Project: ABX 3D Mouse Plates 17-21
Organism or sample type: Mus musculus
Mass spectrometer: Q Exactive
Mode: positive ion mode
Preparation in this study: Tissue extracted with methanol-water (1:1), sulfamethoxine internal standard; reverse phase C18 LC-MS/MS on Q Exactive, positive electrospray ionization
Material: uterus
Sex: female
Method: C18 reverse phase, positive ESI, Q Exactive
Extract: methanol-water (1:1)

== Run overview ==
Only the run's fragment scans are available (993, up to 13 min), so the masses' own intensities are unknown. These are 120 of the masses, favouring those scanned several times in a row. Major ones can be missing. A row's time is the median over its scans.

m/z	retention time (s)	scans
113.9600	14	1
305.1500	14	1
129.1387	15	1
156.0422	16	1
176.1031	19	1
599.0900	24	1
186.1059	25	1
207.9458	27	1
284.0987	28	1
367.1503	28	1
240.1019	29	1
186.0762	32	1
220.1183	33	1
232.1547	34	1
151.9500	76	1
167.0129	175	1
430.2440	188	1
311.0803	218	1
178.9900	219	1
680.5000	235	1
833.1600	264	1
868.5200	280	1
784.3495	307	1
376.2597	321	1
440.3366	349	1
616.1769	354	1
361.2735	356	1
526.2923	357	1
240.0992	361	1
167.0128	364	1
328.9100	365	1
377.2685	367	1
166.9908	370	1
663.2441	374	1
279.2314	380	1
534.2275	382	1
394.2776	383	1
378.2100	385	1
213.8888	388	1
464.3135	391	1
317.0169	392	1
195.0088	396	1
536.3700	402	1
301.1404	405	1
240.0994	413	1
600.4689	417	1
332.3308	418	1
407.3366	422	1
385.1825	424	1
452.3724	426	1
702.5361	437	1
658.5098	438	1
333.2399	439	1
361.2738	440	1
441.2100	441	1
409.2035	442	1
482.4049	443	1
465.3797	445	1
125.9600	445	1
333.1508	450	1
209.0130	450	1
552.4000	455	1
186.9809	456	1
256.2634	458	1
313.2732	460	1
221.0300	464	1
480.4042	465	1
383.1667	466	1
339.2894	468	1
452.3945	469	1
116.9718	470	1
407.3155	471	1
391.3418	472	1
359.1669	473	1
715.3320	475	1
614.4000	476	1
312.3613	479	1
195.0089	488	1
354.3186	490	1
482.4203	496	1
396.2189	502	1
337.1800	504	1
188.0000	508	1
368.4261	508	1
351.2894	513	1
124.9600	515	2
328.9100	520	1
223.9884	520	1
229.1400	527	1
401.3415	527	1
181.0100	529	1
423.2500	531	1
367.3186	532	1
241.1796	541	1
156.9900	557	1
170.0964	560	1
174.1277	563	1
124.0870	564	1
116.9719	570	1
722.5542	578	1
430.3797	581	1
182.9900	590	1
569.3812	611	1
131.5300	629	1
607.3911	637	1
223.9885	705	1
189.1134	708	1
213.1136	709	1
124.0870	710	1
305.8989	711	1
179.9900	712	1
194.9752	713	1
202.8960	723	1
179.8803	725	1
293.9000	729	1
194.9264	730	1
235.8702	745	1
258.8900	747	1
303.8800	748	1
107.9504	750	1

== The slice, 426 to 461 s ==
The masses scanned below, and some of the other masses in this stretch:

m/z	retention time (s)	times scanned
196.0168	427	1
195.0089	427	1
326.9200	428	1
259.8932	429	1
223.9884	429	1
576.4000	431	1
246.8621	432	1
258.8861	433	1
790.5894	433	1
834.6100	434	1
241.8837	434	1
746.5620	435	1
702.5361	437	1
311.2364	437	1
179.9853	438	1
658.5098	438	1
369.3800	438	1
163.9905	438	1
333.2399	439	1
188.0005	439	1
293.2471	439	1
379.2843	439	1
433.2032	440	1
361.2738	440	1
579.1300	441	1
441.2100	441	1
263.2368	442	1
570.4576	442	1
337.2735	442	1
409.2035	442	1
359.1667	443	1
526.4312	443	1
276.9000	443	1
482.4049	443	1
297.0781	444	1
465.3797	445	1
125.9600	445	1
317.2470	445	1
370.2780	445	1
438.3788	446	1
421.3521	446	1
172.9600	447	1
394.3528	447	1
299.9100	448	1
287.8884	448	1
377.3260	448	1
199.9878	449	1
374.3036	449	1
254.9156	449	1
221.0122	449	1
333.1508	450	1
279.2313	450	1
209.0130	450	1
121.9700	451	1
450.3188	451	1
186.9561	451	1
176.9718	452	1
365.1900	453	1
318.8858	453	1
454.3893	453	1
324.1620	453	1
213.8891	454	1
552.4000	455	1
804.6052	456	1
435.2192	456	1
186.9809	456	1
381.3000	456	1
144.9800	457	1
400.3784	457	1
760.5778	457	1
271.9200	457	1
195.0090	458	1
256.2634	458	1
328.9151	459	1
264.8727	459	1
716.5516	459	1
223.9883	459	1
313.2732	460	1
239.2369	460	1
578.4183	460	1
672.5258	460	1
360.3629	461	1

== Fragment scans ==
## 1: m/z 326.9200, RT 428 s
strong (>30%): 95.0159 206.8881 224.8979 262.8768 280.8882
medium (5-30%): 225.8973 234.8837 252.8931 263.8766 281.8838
Likely inorganic or metal-containing ion.

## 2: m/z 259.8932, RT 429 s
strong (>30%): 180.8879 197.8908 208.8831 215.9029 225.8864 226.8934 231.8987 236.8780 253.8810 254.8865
Likely inorganic or metal-containing ion.

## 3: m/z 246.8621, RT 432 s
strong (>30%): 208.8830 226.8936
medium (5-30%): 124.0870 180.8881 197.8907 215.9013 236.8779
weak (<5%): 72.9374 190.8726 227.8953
Likely inorganic or metal-containing ion.

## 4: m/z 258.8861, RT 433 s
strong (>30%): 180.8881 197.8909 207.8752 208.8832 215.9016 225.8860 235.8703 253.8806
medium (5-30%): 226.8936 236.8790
Likely inorganic or metal-containing ion.

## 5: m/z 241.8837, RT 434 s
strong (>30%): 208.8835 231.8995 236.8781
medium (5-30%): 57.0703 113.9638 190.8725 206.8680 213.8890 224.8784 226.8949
Likely inorganic or metal-containing ion.

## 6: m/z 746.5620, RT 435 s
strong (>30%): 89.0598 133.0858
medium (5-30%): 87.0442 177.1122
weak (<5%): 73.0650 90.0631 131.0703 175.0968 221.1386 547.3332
Tentative composition C37H80NO13+. Class: Organooxygen compounds.
Fragment ions: 87.0442 C4H7O2+; 89.0598 C4H9O2+; 133.0858 C6H13O3+; 177.1122 C8H17O4+
Possible structures for C37H76O13 [M+NH4]+ (probability): CCCCCCCCCCCCCOCCOCCOCCOCCOCCOCCOCCOCCOCCOCCOCCOCCO: 0.16; CCCCCCCCCCCC(C)OCCOCCOCCOCCOCCOCCOCCOCCOCCOCCOCCOCCO (in silico): 0.06; none of these: 0.78

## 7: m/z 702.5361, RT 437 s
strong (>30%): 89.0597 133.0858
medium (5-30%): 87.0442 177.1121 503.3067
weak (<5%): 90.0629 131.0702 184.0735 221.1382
Tentative composition C35H76NO12+.
Fragment ions: 87.0442 C4H7O2+; 89.0597 C4H9O2+; 133.0858 C6H13O3+; 177.1121 C8H17O4+; 503.3067 C22H47O12+
Possible structures for C35H72O12 [M+NH4]+ (probability): CCCCCCCCCCCCCOCCOCCOCCOCCOCCOCCOCCOCCOCCOCCOCCO: 0.41; none of these: 0.59

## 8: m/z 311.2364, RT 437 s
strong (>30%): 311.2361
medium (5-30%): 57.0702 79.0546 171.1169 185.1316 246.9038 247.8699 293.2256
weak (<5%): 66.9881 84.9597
Tentative composition C22H31O+.
Fragment ions: 57.0702 C4H9+; 79.0546 C6H7+; 171.1169 C13H15+; 185.1316 C14H17+; 293.2256 C22H29+ (loss of H2O); 311.2361 C22H31O+ (precursor)
Possible structures (probability): CC12CCC(O)CC1CCC1C2CCC23CC=CC(=O)C2CCC13 as [M+H-H2O]+: 0.12; CC12CCC(O)CC1CCC1C2CCC23C=CC(=O)CC2CCC13 as [M+H-H2O]+: 0.06; CC1(CO)C2C3CCC4C3C3C2C2C1C1CCC5C1C2C3(C)C45 as [M+H]+: 0.04; none of these: 0.78

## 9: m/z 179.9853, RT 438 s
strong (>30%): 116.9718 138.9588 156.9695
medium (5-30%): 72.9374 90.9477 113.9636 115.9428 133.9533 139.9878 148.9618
Reads as iron adduct ion (FeC5H6N3O+).

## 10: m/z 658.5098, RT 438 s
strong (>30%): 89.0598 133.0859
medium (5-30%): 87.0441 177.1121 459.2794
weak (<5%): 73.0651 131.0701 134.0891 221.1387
C33H72NO11+; most likely C33H68O11 as [M+NH4]+. No structure assigned. Class: Organooxygen compounds.
Fragment ions: 87.0441 C4H7O2+; 89.0598 C4H9O2+; 133.0859 C6H13O3+; 177.1121 C8H17O4+; 459.2794 C20H43O11+
Possible structures for C33H68O11 [M+NH4]+ (probability): C13-Alcohol-10-ethoxylate, CCCCCCCCCCCCCOCCOCCOCCOCCOCCOCCOCCOCCOCCOCCO: 0.23; CCCCCCCCCCCC(C)OCCOCCOCCOCCOCCOCCOCCOCCOCCOCCO: 0.20; CC(C)CCCCCCCCCCOCCOCCOCCOCCOCCOCCOCCOCCOCCOCCO: 0.05; none of these: 0.52

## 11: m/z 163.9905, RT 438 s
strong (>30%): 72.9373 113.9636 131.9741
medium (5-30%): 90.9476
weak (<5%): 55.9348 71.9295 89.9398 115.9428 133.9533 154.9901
Likely inorganic or metal-containing ion.

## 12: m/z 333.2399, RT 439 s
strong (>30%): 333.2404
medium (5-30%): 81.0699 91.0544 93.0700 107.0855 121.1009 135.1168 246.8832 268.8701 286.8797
Tentative composition C19H34NaO3+. This ion alone may not settle the call.
Fragment ions: 81.0699 C6H9+; 91.0544 C7H7+; 93.0700 C7H9+; 107.0855 C8H11+; 121.1009 C9H13+; 135.1168 C10H15+; 333.2404 C19H34NaO3+ (precursor)

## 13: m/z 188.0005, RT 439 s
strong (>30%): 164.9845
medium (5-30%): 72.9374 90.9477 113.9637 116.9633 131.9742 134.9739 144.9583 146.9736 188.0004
Likely inorganic or metal-containing ion.

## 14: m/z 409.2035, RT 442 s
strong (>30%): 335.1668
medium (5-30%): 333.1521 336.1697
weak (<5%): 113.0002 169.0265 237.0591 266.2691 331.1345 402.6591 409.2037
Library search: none. Tentative formulas, best first: C23H26FN4O2+ 0.19.

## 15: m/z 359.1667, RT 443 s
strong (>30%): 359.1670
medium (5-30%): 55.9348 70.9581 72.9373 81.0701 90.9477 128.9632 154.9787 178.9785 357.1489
Reads as iron adduct ion (FeC17H34NOCl+).

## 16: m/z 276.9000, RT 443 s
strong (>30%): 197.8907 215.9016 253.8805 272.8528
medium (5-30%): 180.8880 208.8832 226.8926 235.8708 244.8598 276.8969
Likely inorganic or metal-containing ion.

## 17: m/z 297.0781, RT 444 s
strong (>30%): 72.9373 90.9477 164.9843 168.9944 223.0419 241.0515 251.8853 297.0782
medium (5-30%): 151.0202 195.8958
Reads as iron adduct ion (FeC13H21O4+).

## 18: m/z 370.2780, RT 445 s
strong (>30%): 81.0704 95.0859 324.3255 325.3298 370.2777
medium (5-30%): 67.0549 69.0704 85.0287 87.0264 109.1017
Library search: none. Formula: undetermined.

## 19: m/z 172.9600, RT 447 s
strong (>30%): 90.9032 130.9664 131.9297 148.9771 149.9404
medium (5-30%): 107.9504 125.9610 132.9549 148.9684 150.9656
Likely inorganic or metal-containing ion.

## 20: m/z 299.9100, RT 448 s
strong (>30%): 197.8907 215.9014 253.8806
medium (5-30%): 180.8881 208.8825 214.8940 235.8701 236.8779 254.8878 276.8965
Likely inorganic or metal-containing ion.

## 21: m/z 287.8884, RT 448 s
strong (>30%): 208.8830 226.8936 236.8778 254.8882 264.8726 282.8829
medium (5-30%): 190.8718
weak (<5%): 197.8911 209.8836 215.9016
Likely inorganic or metal-containing ion.

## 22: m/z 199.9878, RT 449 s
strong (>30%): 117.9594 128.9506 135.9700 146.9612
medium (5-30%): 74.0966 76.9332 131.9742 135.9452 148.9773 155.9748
Likely inorganic or metal-containing ion.

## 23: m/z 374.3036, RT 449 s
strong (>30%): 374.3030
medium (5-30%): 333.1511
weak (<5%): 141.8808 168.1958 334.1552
The ion is C22H41NNaO2+. This ion alone may not settle the call.

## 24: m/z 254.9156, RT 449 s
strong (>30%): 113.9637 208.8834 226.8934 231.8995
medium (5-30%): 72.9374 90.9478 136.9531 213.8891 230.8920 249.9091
Likely inorganic or metal-containing ion.

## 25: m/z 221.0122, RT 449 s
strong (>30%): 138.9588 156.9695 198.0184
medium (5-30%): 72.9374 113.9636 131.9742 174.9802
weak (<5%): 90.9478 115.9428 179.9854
Likely inorganic or metal-containing ion.

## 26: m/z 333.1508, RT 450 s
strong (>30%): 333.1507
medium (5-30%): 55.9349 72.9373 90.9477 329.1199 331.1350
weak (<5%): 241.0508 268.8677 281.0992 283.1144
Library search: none. Formula: undetermined.

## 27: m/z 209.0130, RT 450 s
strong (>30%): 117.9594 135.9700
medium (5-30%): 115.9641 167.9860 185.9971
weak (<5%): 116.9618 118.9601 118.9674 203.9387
Likely inorganic or metal-containing ion.

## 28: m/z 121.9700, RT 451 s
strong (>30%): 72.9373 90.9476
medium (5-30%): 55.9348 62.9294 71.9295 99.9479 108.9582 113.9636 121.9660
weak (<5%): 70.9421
Likely inorganic or metal-containing ion.

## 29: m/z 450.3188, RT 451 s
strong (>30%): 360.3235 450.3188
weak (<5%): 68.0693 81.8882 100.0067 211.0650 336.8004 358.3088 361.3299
Tentative composition C24H45NNaO5+.
Fragment ions: 358.3088 C22H41NNaO+ (loss of C2H4O4); 360.3235 C22H43NNaO+ (loss of C2H2O4); 450.3188 C24H45NNaO5+ (precursor)

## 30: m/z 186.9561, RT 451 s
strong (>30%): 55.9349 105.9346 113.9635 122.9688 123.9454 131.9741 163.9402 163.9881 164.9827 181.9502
Likely inorganic or metal-containing ion.

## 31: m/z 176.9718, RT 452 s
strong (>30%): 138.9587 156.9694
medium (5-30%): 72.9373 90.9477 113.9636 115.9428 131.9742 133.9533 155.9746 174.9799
Likely inorganic or metal-containing ion.

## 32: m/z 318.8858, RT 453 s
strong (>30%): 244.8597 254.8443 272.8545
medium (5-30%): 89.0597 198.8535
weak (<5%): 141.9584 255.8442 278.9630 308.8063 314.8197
Likely inorganic or metal-containing ion.

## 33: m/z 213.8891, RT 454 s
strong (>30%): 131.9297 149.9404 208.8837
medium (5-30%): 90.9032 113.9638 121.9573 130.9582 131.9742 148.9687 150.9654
Likely inorganic or metal-containing ion.

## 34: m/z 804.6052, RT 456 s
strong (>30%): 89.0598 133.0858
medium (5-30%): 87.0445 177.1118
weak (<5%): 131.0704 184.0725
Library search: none. Formula: undetermined.

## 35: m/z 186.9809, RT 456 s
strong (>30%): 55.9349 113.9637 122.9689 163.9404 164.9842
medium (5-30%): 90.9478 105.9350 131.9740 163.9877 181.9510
Likely inorganic or metal-containing ion.

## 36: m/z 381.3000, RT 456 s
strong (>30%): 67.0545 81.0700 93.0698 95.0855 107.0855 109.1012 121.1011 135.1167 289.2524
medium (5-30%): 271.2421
C23H41O4+; most likely C23H40O4 as [M+H]+. No structure assigned. Class: Glycerolipids.
Fragment ions: 67.0545 C5H7+; 81.0700 C6H9+; 93.0698 C7H9+; 95.0855 C7H11+; 107.0855 C8H11+; 109.1012 C8H13+; 121.1011 C9H13+; 135.1167 C10H15+; 271.2421 C20H31+; 289.2524 C20H33O+ (loss of C3H8O3)

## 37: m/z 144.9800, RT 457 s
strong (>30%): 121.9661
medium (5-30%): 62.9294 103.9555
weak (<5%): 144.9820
Likely inorganic or metal-containing ion. A better scan would help confirm this.

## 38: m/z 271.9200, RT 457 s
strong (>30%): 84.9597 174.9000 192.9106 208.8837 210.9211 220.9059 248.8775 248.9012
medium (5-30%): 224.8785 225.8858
Likely inorganic or metal-containing ion.

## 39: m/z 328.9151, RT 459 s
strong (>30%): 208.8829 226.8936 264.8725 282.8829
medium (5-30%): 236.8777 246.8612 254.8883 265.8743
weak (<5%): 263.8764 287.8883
Likely inorganic or metal-containing ion.

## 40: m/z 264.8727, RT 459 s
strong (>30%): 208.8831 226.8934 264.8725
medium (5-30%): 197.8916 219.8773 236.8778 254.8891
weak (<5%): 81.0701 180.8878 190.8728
Likely inorganic or metal-containing ion.

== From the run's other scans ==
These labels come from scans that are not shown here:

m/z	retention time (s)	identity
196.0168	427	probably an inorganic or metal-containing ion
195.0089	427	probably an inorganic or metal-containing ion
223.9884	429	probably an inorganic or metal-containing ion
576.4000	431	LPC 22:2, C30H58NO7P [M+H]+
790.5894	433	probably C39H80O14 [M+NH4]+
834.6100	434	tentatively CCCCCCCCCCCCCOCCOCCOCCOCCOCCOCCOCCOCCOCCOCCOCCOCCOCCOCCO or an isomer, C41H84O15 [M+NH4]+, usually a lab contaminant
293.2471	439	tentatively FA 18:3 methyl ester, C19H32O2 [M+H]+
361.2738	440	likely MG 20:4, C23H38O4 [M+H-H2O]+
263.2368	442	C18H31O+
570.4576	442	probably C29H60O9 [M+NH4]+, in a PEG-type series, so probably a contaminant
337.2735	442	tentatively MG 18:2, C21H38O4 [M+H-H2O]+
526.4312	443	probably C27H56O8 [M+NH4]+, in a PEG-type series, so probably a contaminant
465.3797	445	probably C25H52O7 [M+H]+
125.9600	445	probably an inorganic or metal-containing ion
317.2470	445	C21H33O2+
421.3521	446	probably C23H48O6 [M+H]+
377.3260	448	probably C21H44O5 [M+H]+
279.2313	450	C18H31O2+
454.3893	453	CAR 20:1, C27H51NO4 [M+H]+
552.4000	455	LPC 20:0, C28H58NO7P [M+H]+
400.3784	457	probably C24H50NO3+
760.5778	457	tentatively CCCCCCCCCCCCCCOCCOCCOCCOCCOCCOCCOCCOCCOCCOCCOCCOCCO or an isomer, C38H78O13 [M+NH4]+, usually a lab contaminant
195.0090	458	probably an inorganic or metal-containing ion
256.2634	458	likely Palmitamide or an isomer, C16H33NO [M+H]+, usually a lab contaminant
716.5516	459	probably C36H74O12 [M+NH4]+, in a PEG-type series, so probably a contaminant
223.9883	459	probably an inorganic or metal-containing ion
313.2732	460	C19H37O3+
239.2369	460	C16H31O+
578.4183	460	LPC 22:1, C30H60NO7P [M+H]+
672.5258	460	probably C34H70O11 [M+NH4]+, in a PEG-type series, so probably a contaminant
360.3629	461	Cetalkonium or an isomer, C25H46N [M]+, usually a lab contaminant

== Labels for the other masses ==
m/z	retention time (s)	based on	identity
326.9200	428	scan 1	probably an inorganic or metal-containing ion
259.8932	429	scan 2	probably an inorganic or metal-containing ion
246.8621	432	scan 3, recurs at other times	probably an inorganic or metal-containing ion (perhaps background, or a peak's tail)
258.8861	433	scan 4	probably an inorganic or metal-containing ion
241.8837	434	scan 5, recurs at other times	probably an inorganic or metal-containing ion (perhaps background, or a peak's tail)
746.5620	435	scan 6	tentatively C37H80NO13+
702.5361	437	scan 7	tentatively C35H76NO12+
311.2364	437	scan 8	tentatively C22H31O+
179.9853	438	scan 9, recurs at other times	probably an iron adduct ion (perhaps background, or a peak's tail)
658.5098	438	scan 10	probably C33H68O11 [M+NH4]+
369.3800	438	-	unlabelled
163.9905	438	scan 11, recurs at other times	probably an inorganic or metal-containing ion (perhaps background, or a peak's tail)
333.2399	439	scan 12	tentatively C19H34NaO3+
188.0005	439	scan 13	probably an inorganic or metal-containing ion
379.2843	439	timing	probably [M+H]+ of the molecule that gives 361.2738 (likely MG 20:4)
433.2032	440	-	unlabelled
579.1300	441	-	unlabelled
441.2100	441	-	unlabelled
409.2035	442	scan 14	unlabelled
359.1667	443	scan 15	probably an iron adduct ion
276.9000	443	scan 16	probably an inorganic or metal-containing ion
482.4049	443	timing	probably [M+NH4]+ of the molecule that gives 465.3797 (C25H52O7)
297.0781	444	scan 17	probably an iron adduct ion
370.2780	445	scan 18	unlabelled
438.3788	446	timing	probably [M+NH4]+ of the molecule that gives 421.3521 (C23H48O6)
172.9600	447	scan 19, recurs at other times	probably an inorganic or metal-containing ion (perhaps background, or a peak's tail)
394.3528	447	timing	probably [M+NH4]+ of the molecule that gives 377.3260 (C21H44O5)
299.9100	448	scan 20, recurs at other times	probably an inorganic or metal-containing ion (perhaps background, or a peak's tail)
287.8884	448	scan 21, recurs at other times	probably an inorganic or metal-containing ion (perhaps background, or a peak's tail)
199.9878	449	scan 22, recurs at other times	probably an inorganic or metal-containing ion (perhaps background, or a peak's tail)
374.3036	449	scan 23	probably C22H41NNaO2+
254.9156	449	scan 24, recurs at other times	probably an inorganic or metal-containing ion (perhaps background, or a peak's tail)
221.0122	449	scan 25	probably an inorganic or metal-containing ion
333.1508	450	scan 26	unlabelled
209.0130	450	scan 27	probably an inorganic or metal-containing ion
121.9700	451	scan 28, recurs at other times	probably an inorganic or metal-containing ion (perhaps background, or a peak's tail)
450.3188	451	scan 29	tentatively C24H45NNaO5+
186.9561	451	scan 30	probably an inorganic or metal-containing ion
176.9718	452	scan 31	probably an inorganic or metal-containing ion
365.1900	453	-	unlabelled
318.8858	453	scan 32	probably an inorganic or metal-containing ion
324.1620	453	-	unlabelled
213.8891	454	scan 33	probably an inorganic or metal-containing ion
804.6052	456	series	likely an ethoxylated polymer, one of a series 44.026 Da apart in neutral mass
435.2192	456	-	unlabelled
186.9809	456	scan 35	probably an inorganic or metal-containing ion
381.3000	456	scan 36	probably C23H40O4 [M+H]+
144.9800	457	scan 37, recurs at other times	probably an inorganic or metal-containing ion (perhaps background, or a peak's tail)
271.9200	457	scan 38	probably an inorganic or metal-containing ion
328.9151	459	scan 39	probably an inorganic or metal-containing ion
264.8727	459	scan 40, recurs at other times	probably an inorganic or metal-containing ion (perhaps background, or a peak's tail)

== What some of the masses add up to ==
- At 440 s, 2 masses probably come from one molecule, likely MG 20:4 (C23H38O4): 361.2738 [M+H-H2O]+ and 379.2843 [M+H]+.
- At 445 s, 2 masses probably come from one molecule, C25H52O7: 465.3797 [M+H]+ and 482.4049 [M+NH4]+.
- At 446 s, 2 masses probably come from one molecule, C23H48O6: 421.3521 [M+H]+ and 438.3788 [M+NH4]+.
- At 448 s, 2 masses probably come from one molecule, C21H44O5: 377.3260 [M+H]+ and 394.3528 [M+NH4]+.